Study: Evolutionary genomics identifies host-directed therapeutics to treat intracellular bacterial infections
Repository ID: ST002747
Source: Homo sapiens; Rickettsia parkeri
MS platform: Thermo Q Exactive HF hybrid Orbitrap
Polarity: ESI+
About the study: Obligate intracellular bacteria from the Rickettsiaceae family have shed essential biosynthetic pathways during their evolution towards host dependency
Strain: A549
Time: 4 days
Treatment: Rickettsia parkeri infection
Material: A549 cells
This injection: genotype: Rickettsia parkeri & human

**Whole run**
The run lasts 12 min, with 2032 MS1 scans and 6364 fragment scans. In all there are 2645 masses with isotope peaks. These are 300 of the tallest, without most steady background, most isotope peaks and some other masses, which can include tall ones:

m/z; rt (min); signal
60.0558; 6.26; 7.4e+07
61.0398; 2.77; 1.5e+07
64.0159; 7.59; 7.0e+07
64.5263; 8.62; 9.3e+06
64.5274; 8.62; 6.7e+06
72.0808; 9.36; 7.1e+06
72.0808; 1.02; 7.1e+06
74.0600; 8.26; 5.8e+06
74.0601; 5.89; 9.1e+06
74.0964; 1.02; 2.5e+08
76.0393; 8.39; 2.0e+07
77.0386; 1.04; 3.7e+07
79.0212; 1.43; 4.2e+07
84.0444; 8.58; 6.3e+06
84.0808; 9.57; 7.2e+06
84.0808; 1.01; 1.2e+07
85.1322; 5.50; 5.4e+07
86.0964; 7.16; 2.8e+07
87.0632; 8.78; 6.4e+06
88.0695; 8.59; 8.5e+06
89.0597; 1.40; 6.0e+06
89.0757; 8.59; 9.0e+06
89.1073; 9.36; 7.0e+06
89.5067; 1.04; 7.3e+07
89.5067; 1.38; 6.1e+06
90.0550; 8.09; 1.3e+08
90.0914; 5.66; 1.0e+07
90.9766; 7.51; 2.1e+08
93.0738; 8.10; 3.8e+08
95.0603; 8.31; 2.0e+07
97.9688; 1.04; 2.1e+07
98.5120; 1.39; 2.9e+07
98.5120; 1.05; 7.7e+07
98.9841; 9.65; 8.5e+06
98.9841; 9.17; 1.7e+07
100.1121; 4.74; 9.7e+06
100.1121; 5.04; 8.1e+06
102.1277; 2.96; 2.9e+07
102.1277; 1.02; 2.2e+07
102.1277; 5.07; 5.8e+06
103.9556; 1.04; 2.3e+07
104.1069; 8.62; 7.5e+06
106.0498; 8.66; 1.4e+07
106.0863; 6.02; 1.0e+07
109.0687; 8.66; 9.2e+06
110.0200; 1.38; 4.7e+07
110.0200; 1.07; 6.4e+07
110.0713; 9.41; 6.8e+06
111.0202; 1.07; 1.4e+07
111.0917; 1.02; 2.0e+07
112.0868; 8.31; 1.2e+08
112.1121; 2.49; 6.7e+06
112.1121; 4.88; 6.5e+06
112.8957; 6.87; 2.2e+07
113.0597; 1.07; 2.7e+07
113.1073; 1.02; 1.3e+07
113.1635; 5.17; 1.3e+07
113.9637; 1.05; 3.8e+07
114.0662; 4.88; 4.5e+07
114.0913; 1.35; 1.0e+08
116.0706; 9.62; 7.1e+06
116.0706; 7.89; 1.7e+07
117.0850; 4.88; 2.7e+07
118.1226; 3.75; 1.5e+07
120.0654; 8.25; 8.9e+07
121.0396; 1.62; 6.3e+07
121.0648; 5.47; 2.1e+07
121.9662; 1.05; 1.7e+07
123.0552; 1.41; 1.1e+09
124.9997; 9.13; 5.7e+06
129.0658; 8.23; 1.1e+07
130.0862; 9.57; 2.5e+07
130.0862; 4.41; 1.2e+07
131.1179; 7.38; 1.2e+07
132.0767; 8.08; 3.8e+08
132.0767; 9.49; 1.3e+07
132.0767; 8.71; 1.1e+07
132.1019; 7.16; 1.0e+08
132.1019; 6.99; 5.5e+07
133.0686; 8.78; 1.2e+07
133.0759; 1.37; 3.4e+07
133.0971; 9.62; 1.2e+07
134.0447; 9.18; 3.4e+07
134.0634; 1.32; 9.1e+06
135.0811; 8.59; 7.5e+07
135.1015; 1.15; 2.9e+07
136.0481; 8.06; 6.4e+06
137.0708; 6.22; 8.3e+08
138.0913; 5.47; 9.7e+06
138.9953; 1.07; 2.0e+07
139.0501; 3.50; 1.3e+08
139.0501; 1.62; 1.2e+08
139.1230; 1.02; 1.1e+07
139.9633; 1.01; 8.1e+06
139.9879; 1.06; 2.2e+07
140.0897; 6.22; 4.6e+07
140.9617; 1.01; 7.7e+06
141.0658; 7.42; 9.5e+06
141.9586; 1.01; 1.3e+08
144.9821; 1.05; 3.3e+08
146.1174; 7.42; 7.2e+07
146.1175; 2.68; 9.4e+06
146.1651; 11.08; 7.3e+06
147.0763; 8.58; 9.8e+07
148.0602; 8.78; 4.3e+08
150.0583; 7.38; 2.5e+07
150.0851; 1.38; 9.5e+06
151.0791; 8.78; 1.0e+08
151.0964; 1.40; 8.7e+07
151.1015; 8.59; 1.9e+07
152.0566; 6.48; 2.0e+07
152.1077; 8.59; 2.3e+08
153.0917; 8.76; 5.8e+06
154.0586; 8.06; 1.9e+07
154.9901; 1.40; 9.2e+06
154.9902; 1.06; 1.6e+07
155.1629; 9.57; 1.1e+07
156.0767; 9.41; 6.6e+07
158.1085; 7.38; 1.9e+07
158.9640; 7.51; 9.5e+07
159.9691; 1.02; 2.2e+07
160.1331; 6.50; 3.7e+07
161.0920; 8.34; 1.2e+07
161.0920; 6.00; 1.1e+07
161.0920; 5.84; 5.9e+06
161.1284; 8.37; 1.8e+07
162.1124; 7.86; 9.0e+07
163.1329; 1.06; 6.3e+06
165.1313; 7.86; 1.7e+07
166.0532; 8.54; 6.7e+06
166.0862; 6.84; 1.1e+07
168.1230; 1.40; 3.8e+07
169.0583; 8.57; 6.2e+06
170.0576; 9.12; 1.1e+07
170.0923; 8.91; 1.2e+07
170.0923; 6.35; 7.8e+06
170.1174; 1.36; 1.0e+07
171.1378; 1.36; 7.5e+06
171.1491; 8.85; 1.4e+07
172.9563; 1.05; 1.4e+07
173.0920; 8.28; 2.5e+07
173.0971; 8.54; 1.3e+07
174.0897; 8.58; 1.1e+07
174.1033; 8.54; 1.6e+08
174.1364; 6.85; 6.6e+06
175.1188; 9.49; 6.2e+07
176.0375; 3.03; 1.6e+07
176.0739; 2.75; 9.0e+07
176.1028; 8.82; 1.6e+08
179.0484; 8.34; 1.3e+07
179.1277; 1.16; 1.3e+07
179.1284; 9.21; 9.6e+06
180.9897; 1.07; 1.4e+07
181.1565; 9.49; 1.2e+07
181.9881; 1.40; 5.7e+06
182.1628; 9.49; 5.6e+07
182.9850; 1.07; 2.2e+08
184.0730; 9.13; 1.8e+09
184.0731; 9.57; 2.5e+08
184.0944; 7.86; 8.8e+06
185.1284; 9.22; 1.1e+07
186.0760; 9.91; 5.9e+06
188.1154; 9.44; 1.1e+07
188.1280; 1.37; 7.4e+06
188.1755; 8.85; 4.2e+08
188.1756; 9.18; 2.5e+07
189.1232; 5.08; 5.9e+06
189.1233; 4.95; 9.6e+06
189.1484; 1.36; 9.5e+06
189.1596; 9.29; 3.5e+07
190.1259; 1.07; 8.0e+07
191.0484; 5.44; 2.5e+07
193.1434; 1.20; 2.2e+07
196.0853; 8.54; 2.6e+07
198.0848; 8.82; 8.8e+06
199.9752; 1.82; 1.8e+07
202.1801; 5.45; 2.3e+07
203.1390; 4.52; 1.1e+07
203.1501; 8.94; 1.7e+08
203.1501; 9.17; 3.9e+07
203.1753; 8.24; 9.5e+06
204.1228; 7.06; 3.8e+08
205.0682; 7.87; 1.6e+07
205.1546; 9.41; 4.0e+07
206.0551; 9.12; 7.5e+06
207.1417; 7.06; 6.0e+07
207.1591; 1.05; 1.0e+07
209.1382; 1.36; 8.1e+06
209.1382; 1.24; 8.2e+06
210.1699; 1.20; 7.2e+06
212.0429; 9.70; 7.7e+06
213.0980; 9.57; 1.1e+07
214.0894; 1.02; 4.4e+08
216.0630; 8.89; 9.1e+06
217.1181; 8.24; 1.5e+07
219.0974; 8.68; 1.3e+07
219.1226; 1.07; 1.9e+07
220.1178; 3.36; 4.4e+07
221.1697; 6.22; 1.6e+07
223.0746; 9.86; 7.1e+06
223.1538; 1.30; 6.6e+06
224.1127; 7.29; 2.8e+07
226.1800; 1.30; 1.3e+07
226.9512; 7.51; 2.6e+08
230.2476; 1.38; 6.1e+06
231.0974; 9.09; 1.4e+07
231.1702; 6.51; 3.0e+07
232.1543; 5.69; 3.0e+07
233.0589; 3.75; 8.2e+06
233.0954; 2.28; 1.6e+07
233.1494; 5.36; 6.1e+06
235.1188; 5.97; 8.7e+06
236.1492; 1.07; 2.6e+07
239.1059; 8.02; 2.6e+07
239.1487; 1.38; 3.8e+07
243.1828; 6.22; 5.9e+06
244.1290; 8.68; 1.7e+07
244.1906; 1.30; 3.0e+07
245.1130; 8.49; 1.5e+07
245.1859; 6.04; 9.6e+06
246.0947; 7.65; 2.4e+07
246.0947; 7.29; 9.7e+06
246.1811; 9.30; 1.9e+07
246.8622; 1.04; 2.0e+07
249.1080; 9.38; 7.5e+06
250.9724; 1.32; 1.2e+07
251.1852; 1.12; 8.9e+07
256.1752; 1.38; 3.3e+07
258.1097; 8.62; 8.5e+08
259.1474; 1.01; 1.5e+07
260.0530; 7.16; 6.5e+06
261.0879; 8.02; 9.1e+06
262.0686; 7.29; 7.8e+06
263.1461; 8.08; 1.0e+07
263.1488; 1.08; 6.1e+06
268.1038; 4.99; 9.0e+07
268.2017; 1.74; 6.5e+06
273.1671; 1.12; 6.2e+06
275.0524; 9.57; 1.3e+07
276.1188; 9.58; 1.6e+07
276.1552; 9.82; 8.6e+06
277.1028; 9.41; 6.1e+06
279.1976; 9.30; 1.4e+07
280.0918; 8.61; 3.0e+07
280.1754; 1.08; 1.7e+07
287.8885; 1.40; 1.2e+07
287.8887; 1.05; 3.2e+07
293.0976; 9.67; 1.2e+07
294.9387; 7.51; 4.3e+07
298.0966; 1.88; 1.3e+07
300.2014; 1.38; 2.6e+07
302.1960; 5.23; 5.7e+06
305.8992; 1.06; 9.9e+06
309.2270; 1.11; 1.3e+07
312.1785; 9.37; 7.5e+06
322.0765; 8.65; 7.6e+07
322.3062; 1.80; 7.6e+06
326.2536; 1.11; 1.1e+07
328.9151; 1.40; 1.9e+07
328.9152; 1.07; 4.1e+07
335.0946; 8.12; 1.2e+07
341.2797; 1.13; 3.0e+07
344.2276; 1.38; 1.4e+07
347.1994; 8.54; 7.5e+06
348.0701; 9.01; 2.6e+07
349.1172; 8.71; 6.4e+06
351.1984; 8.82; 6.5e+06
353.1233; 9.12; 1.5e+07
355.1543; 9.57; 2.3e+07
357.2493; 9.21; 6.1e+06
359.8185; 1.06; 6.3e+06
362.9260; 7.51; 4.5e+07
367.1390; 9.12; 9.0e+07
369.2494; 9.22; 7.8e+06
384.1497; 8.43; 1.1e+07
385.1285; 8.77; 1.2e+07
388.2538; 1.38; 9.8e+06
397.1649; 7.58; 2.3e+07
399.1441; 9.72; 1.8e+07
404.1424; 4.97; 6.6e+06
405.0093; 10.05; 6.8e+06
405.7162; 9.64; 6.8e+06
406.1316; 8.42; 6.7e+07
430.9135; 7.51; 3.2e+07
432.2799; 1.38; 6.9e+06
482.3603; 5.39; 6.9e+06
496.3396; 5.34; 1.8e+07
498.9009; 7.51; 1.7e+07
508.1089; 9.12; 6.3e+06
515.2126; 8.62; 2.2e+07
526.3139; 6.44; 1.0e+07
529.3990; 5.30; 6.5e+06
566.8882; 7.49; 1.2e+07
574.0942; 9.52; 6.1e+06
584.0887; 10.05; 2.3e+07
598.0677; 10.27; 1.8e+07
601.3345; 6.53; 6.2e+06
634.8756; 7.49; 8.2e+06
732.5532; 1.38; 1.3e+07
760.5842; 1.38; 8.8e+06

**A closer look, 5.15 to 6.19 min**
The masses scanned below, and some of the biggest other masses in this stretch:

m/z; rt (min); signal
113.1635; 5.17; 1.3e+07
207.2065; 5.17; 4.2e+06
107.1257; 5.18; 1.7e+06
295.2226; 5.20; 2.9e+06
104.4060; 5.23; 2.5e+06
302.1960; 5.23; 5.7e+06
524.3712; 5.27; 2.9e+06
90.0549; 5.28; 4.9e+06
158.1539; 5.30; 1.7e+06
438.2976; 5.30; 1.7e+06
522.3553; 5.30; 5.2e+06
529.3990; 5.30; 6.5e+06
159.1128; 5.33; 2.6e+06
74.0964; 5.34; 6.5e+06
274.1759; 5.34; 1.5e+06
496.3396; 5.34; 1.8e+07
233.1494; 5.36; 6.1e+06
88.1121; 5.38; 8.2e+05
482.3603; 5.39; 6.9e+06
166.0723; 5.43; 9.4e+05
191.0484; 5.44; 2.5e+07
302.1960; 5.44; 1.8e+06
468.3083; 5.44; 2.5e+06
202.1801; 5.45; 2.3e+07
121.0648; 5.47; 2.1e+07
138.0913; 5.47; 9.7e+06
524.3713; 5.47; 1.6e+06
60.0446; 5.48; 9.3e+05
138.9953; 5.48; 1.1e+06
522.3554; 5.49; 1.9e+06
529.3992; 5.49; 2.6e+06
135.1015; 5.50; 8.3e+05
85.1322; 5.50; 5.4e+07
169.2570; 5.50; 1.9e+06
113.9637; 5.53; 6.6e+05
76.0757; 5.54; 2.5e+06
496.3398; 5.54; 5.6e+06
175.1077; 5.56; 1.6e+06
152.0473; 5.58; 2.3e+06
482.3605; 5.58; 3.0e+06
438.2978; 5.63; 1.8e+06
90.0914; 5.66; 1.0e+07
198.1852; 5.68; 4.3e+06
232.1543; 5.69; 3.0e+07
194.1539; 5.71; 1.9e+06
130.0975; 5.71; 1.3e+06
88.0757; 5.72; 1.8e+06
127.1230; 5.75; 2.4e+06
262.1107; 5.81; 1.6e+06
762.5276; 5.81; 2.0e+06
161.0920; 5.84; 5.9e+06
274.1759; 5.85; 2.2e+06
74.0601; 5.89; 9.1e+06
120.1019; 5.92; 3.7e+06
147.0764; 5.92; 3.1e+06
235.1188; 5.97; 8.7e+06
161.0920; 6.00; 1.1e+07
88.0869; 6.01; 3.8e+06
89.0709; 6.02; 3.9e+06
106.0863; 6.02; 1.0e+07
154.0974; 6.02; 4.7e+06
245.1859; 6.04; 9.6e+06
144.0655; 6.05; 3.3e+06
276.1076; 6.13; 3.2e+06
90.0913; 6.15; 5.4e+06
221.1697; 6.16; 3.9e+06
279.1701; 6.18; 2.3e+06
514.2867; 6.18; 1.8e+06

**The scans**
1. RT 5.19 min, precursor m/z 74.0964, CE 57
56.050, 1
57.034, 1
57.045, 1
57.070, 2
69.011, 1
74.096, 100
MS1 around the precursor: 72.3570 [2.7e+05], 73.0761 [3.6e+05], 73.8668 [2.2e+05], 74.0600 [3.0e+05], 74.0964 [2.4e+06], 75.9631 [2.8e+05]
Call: Ion formula C4H12N+; adduct and structure open. May be an in-source fragment.

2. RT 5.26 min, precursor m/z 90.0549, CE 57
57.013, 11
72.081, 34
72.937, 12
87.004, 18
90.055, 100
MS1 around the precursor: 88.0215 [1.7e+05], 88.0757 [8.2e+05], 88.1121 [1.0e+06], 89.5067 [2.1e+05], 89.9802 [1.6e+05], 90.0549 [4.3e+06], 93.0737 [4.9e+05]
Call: Ion formula probably C3H8NO2+.

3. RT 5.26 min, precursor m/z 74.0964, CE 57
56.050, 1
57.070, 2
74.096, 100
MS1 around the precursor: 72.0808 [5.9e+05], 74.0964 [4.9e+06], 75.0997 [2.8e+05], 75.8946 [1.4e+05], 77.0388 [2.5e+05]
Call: Ion formula C4H12N+; adduct and structure open. May be an in-source fragment.
Assigned peaks: 57.070 C4H9+ loss of NH3; 74.096 precursor

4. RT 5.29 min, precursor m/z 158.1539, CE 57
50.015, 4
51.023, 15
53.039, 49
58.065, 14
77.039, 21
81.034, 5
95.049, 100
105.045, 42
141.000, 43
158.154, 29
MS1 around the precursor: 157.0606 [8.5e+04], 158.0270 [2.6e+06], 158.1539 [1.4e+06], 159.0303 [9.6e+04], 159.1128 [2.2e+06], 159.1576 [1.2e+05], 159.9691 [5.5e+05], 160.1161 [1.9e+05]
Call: Ion formula probably C9H20NO+. This spectrum alone may not be enough to confirm it. Much of the strong signal is not assigned to this ion. The spectrum may be mixed.

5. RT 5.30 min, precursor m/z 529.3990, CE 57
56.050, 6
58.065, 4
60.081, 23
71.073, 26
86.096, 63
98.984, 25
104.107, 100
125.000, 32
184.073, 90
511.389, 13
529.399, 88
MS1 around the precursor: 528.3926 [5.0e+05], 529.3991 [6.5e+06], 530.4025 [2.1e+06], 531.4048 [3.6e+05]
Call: Precursor loses H2O to 511.389. By mass alone: 104.107 C5H14NO+, 86.096 C5H12N+, 60.081 C3H10N+, 56.050 C3H6N+. Often a marker: 104.107 (choline); isomers are possible. No formula scored well. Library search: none.

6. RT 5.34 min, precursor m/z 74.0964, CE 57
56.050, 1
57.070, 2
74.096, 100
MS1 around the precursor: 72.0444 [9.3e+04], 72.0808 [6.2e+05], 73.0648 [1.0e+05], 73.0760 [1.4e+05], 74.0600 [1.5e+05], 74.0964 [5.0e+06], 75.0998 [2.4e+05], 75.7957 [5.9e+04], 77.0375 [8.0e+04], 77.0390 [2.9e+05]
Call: Ion formula C4H12N+; adduct and structure open. Class: Organonitrogen compounds. May be an in-source fragment.
Assigned peaks: 57.070 C4H9+ loss of NH3; 74.096 precursor

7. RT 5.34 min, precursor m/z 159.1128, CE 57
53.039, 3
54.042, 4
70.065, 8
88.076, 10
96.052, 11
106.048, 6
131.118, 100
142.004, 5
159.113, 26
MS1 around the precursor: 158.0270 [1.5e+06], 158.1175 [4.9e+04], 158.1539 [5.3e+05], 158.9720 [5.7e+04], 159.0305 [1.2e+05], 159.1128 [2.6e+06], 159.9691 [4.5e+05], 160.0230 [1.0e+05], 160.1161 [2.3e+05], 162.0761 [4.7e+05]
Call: Likely 4-(2-hydroxyethyl)piperazine-1-carbaldehyde, O=CN1CCN(CCO)CC1 (C7H14N2O2, [M+H]+). Class: Diazinanes.
Chance of each structure for C7H14N2O2 [M+H]+: 0.72 4-(2-hydroxyethyl)piperazine-1-carbaldehyde, O=CN1CCN(CCO)CC1; 0.06 1-(2-hydroxyethyl)-3-methylpiperazin-2-one, CC1NCCN(CCO)C1=O; 0.22 none of these
Assigned peaks: 70.065 C4H8N+ loss of C3H7NO2; 88.076 C4H10NO+ loss of C3H5NO; 131.118 C6H15N2O+ loss of CO; 159.113 precursor

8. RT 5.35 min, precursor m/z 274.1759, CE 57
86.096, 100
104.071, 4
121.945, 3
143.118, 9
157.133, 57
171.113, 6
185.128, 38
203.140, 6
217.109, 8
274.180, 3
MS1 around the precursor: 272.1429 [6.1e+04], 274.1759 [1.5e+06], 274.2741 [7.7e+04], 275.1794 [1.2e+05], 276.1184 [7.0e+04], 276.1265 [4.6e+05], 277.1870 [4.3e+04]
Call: Ion C12H24N3O4+, likely [M+H]+ of C12H23N3O4; structure open.
Chance of each structure for C12H23N3O4 [M+H]+: 0.13 Ile-Ala-Ala, CCC(C)C(N)C(=O)NC(C)C(=O)NC(C)C(=O)O; 0.07 Leu-Ala-Ala, CC(C)CC(N)C(=O)NC(C)C(=O)NC(C)C(=O)O; 0.05 Ala-Ile-Ala, CCC(C)C(NC(=O)C(C)N)C(=O)NC(C)C(=O)O; 0.03 Ala-Leu-Ala, CC(C)CC(NC(=O)C(C)N)C(=O)NC(C)C(=O)O; 0.72 none of these
Assigned peaks: 86.096 C5H12N+; 104.071 C4H10NO2+; 143.118 C7H15N2O+; 157.133 C8H17N2O+; 171.113 C8H15N2O2+; 185.128 C9H17N2O2+ loss of C3H7NO2; 203.140 C9H19N2O3+ loss of C3H5NO

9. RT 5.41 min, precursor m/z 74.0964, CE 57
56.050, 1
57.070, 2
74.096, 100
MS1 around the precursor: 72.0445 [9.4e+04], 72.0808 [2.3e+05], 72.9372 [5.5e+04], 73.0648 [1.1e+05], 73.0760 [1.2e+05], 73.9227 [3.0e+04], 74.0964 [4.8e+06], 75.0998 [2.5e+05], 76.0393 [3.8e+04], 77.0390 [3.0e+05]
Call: Ion formula C4H12N+; adduct and structure open. Class: Organonitrogen compounds. May be an in-source fragment.
Assigned peaks: 57.070 C4H9+ loss of NH3; 74.096 precursor

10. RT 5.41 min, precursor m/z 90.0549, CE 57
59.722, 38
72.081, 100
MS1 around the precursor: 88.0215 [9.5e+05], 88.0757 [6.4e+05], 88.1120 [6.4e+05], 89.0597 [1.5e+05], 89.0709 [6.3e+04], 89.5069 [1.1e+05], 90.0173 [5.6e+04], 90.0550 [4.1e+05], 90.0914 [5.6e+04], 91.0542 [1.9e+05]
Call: Ion formula probably C3H8NO2+. This scan alone may not settle the call. Much of the strong signal is not assigned to this ion.

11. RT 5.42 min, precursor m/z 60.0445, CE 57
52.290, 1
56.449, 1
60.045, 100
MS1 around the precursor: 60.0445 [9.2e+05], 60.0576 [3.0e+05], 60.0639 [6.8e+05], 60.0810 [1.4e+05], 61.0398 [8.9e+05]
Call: Ion formula C2H6NO+; adduct and structure open. May be an in-source fragment. The spectrum may be mixed.

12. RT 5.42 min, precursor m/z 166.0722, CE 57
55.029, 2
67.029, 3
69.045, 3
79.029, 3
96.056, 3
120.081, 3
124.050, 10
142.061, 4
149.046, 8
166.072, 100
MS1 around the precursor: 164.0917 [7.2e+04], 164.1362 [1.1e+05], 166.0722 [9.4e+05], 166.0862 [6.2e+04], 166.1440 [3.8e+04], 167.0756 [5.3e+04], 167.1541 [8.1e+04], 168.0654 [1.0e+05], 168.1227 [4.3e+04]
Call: [M+H]+ of C6H7N5O; best candidate, uncertain: 7-MeG, Cn1cnc2nc(N)nc(O)c21.
Chance of each structure for C6H7N5O [M+H]+: 0.68 7-MeG, Cn1cnc2nc(N)nc(O)c21; 0.06 9-Methylguanine, Cn1cnc2c(O)nc(N)nc21; 0.26 none of these
Assigned peaks: 55.029 C2H3N2+; 67.029 C3H3N2+ loss of C3H5N3O; 69.045 C3H5N2+ loss of C3H3N3O; 79.029 C4H3N2+ loss of C2H5N3O; 96.056 C4H6N3+ loss of C2H2N2O; 124.050 C5H6N3O+ loss of CH2N2; 149.046 C6H5N4O+ loss of NH3; 166.072 precursor

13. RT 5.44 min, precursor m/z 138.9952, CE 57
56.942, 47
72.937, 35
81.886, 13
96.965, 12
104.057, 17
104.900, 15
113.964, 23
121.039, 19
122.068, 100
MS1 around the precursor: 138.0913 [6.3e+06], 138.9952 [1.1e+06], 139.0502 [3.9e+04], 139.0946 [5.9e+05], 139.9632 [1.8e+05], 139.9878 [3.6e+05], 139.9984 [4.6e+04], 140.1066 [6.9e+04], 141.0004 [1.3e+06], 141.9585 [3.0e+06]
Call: Likely inorganic or metal-containing ion. This scan alone may not settle the call.

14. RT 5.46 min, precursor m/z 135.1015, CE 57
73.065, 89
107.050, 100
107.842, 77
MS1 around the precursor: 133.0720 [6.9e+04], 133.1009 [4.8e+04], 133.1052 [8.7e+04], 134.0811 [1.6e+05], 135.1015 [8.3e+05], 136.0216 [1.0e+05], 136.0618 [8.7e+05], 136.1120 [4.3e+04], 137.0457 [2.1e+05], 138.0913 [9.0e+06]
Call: Ion formula C6H15O3+; adduct and structure open. This scan alone may not settle the call. Much of the strong signal is not assigned to this ion.

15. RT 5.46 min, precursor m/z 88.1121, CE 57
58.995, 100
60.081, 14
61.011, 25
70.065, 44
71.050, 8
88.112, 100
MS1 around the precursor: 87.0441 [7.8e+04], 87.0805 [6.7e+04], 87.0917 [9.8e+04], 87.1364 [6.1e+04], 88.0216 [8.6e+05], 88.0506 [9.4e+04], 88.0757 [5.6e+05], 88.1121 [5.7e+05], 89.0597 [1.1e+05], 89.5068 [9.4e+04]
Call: Ion formula C5H14N+; adduct and structure open. This scan alone may not settle the call. The spectrum may be mixed.

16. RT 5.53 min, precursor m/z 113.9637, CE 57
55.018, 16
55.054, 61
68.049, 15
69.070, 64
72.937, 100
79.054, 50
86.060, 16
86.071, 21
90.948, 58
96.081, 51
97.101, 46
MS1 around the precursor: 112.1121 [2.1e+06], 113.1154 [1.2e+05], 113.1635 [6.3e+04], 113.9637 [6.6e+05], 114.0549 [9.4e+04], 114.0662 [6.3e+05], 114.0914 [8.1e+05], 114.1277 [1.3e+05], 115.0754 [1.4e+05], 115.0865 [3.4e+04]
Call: Likely iron adduct ion: FeC2H4NO+. The spectrum may be mixed.

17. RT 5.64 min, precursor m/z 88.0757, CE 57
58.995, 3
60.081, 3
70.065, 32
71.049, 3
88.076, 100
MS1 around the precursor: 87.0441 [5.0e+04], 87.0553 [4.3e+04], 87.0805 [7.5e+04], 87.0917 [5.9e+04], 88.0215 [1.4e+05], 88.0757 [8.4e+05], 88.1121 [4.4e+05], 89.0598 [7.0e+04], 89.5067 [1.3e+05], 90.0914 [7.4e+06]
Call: Ion C4H10NO+, likely [M+H]+ of C4H9NO; structure open.
Chance of each structure for C4H9NO [M+H]+: 0.07 3-aminobutan-2-one, CC(=O)C(C)N; 0.05 Isobutyramide, CC(C)C(N)=O; 0.88 none of these
Assigned peaks: 60.081 C3H10N+ loss of CO; 70.065 C4H8N+ loss of H2O; 71.049 C4H7O+ loss of NH3; 88.076 precursor

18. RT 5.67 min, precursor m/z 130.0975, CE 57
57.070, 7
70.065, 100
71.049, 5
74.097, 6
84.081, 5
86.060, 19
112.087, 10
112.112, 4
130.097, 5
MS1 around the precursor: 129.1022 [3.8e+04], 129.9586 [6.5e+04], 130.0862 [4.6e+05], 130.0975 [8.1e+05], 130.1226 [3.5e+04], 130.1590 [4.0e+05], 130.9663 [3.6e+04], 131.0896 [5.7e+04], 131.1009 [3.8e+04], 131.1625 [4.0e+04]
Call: Ion C5H12N3O+, likely [M+H]+ of C5H11N3O; structure open. The spectrum may be mixed.
Chance of each structure for C5H11N3O [M+H]+: 0.30 4-guanidinobutanal, N=C(N)NCCCC=O; 0.15 2-hydroxypyrrolidine-1-carboximidamide, N=C(N)N1CCCC1O; 0.55 none of these
Assigned peaks: 57.070 C4H9+ loss of CH3N3O; 70.065 C4H8N+ loss of CH4N2O; 71.049 C4H7O+ loss of CH5N3; 74.097 C4H12N+ loss of CN2O; 86.060 C4H8NO+ loss of CH4N2; 112.087 C5H10N3+ loss of H2O; 130.097 precursor

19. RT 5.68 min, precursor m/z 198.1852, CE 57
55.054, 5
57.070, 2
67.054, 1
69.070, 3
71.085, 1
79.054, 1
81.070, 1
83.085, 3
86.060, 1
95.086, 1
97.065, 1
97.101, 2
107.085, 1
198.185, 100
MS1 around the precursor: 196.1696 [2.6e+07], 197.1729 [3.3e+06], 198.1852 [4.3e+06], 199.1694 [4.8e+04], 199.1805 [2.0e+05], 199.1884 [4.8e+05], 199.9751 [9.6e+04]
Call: Ion formula C12H24NO+; adduct and structure open.
Chance of each structure: 0.45 Azacyclotridecan-2-one, O=C1CCCCCCCCCCCN1 as [M+H]+; 0.03 5-aminododecanoic acid, CCCCCCCC(N)CCCC(=O)O as [M+H-H2O]+; 0.52 none of these
Assigned peaks: 55.054 C4H7+; 57.070 C4H9+; 67.054 C5H7+; 69.070 C5H9+; 71.085 C5H11+; 79.054 C6H7+; 81.070 C6H9+; 83.085 C6H11+; 86.060 C4H8NO+; 95.086 C7H11+; 97.065 C6H9O+; 97.101 C7H13+; 107.085 C8H11+; 198.185 precursor

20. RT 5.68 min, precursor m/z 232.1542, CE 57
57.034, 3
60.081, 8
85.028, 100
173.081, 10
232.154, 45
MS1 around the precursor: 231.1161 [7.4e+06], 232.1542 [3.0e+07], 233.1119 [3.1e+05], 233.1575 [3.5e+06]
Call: C11H22NO4, seen as [M]+: CAR 4:0. Branching and the place of the chain on the backbone are not determined.
Assigned peaks: 57.034 C3H5O+; 60.081 C3H10N+; 85.028 C4H5O2+; 173.081 C8H13O4+ loss of C3H9N; 232.154 precursor

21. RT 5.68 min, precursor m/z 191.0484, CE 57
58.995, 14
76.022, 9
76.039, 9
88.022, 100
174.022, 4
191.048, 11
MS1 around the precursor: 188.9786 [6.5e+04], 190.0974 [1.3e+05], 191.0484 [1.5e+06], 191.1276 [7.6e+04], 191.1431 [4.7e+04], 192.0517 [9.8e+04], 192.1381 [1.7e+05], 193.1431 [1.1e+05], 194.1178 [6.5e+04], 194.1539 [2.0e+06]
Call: Ion C6H11N2O3S+, likely [M+H]+ of C6H10N2O3S; structure open.
Chance of each structure for C6H10N2O3S [M+H]+: 0.19 2-[[(4R)-1,3-thiazolidine-4-carbonyl]amino]acetic acid, O=C(O)CNC(=O)C1CSCN1 (in silico); 0.81 none of these
Assigned peaks: 58.995 C2H3S+; 76.022 C2H6NS+; 76.039 C2H6NO2+; 88.022 C3H6NS+; 191.048 precursor

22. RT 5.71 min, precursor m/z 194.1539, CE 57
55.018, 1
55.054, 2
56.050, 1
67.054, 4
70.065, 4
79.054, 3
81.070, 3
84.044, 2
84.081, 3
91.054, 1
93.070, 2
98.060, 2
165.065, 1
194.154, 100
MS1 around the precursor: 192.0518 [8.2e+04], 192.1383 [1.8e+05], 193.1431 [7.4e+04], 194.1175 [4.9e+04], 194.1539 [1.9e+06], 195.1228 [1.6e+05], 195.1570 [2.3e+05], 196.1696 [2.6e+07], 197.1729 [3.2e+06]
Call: Ion C12H20NO+, likely [M+H]+ of C12H19NO; structure open.
Chance of each structure for C12H19NO [M+H]+: 0.15 1-azatricyclo[7.3.1.05,13]tridecan-2-one, O=C1CCC2CCCC3CCCN1C32; 0.06 4-methyl-9-azatricyclo[7.3.0.03,5]dodecan-8-one, CC1C2CCC(=O)N3CCCC3CC12; 0.05 C=CCC1CCCC(=O)N2CCCC12; 0.74 none of these
Assigned peaks: 55.018 C3H3O+; 55.054 C4H7+; 56.050 C3H6N+; 67.054 C5H7+; 70.065 C4H8N+; 79.054 C6H7+; 81.070 C6H9+; 84.044 C4H6NO+; 84.081 C5H10N+; 91.054 C7H7+; 93.070 C7H9+; 98.060 C5H8NO+ loss of C7H12; 194.154 precursor

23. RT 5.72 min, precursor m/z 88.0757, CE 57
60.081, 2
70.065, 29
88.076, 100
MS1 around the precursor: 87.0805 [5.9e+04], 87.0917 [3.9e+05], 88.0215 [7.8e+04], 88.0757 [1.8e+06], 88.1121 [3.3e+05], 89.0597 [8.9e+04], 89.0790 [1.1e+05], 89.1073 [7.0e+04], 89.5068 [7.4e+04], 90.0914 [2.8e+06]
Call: Ion formula C4H10NO+; adduct and structure open. May be an in-source fragment.
Assigned peaks: 60.081 C3H10N+ loss of CO; 70.065 C4H8N+ loss of H2O; 88.076 precursor

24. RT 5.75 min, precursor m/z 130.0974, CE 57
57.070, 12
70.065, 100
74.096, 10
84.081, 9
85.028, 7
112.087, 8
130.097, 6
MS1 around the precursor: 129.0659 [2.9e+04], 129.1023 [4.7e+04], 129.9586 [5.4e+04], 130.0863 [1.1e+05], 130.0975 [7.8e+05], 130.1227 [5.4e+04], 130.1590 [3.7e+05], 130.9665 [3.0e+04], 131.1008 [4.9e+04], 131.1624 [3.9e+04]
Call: Ion C5H12N3O+, likely [M+H]+ of C5H11N3O; structure open.
Assigned peaks: 57.070 C4H9+ loss of CH3N3O; 70.065 C4H8N+ loss of CH4N2O; 74.096 C4H12N+ loss of CN2O; 112.087 C5H10N3+ loss of H2O; 130.097 precursor

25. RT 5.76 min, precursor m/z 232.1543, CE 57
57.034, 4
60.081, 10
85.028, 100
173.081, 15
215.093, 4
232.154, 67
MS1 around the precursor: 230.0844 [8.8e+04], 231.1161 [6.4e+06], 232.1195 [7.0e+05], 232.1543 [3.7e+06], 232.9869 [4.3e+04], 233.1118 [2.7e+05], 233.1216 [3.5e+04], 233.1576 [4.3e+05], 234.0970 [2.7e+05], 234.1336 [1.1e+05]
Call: Ion formula C11H22NO4+; adduct and structure open. Class: Fatty Acyls.
Assigned peaks: 60.081 C3H10N+; 85.028 C4H5O2+; 173.081 C8H13O4+ loss of C3H9N; 232.154 precursor

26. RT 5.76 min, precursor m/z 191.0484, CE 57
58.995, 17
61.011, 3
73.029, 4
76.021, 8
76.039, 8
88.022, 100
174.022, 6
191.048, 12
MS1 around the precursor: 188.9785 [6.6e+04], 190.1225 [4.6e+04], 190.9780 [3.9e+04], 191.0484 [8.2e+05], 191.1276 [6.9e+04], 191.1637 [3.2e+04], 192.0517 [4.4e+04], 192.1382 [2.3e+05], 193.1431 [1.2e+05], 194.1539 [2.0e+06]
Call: Ion C6H11N2O3S+, likely [M+H]+ of C6H10N2O3S; structure open. Class: Carboxylic acids and derivatives.
Chance of each structure for C6H10N2O3S [M+H]+: 0.19 2-[[(4R)-1,3-thiazolidine-4-carbonyl]amino]acetic acid, O=C(O)CNC(=O)C1CSCN1 (in silico); 0.81 none of these
Assigned peaks: 58.995 C2H3S+; 73.029 C3H5O2+; 76.021 C2H6NS+; 76.039 C2H6NO2+; 88.022 C3H6NS+; 174.022 C6H8NO3S+ loss of NH3; 191.048 precursor

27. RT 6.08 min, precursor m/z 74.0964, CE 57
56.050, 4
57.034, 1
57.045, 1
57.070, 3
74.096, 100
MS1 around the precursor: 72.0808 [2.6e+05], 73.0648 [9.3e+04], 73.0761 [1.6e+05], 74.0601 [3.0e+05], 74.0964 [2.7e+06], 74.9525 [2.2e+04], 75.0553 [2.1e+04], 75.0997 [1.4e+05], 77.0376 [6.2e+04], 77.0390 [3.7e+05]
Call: Ion formula C4H12N+; adduct and structure open. May be an in-source fragment.

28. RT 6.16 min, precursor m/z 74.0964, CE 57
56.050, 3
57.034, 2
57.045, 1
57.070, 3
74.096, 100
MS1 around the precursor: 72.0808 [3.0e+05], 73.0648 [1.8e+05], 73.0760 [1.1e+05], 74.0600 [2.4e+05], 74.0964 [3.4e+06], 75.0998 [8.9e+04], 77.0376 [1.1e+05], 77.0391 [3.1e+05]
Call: Ion formula C4H12N+; adduct and structure open. May be an in-source fragment.

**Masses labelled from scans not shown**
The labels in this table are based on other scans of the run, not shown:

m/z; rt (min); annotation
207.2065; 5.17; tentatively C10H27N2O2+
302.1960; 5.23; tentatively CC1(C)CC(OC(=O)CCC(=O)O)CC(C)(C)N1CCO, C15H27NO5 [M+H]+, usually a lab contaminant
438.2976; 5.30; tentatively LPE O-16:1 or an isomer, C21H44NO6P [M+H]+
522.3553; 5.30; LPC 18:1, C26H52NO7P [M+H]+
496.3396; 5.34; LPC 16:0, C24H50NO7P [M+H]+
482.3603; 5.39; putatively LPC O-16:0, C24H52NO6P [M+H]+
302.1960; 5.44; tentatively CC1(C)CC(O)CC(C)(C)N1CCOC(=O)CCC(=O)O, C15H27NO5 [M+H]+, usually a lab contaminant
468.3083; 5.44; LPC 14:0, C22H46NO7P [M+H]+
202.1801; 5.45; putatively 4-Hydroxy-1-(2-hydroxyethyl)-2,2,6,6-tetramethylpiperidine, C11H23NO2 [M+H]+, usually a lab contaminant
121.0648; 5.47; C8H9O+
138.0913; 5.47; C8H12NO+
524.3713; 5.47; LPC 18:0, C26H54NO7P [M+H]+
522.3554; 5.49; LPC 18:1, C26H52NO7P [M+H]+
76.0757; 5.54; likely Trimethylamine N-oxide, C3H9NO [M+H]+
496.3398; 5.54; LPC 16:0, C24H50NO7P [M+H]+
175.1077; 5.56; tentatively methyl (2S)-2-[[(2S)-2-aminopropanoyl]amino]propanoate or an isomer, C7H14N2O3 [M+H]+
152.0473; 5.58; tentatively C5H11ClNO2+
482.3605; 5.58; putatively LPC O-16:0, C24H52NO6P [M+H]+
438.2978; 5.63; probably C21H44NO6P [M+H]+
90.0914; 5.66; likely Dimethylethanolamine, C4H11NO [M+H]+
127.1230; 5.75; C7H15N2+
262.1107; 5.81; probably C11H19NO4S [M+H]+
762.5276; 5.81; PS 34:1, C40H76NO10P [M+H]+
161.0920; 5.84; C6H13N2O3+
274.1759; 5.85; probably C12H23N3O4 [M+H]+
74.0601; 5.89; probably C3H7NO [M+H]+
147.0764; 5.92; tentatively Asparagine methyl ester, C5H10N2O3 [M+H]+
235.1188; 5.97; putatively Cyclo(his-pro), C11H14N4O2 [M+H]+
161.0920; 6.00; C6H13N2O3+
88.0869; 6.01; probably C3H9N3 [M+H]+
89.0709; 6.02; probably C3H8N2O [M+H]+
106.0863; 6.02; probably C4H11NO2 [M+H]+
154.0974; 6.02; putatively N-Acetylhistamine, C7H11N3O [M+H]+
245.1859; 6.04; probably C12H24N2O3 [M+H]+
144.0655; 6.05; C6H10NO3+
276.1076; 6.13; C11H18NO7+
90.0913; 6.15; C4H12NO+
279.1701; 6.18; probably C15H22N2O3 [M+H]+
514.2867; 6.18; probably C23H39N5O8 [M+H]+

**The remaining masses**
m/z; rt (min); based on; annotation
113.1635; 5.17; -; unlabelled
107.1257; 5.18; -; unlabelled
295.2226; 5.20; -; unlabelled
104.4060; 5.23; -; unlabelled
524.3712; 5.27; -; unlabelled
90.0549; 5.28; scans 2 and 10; tentatively C3H8NO2+
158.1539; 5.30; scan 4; tentatively C9H20NO+ (the spectrum may be mixed)
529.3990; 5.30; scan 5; unlabelled
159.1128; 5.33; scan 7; likely 4-(2-hydroxyethyl)piperazine-1-carbaldehyde, C7H14N2O2 [M+H]+, usually a lab contaminant
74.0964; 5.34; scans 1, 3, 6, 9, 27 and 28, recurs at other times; probably C4H12N+ (perhaps background, or a peak's tail)
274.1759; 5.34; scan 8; probably C12H23N3O4 [M+H]+
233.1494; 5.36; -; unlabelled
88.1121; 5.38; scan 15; probably C5H14N+ (the spectrum may be mixed)
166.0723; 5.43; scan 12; tentatively 7-MeG, C6H7N5O [M+H]+
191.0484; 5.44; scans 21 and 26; probably C6H10N2O3S [M+H]+
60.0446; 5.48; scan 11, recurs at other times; probably C2H6NO+ (the spectrum may be mixed) (perhaps background, or a peak's tail)
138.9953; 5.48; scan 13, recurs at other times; probably an inorganic or metal-containing ion (perhaps background, or a peak's tail)
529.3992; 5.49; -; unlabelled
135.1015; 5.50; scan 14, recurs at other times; probably C6H15O3+ (the spectrum may be mixed) (perhaps background, or a peak's tail)
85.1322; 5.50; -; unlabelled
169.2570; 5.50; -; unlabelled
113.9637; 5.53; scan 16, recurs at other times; probably an iron adduct ion (perhaps background, or a peak's tail)
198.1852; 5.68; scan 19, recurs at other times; C12H24NO+ (perhaps background, or a peak's tail)
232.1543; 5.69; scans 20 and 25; putatively CAR 4:0, C11H22NO4 [M]+
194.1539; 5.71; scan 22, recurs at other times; probably C12H19NO [M+H]+ (perhaps background, or a peak's tail)
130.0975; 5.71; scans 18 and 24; probably C5H11N3O [M+H]+ (the spectrum may be mixed)
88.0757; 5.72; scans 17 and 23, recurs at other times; probably C4H9NO [M+H]+ (perhaps background, or a peak's tail)
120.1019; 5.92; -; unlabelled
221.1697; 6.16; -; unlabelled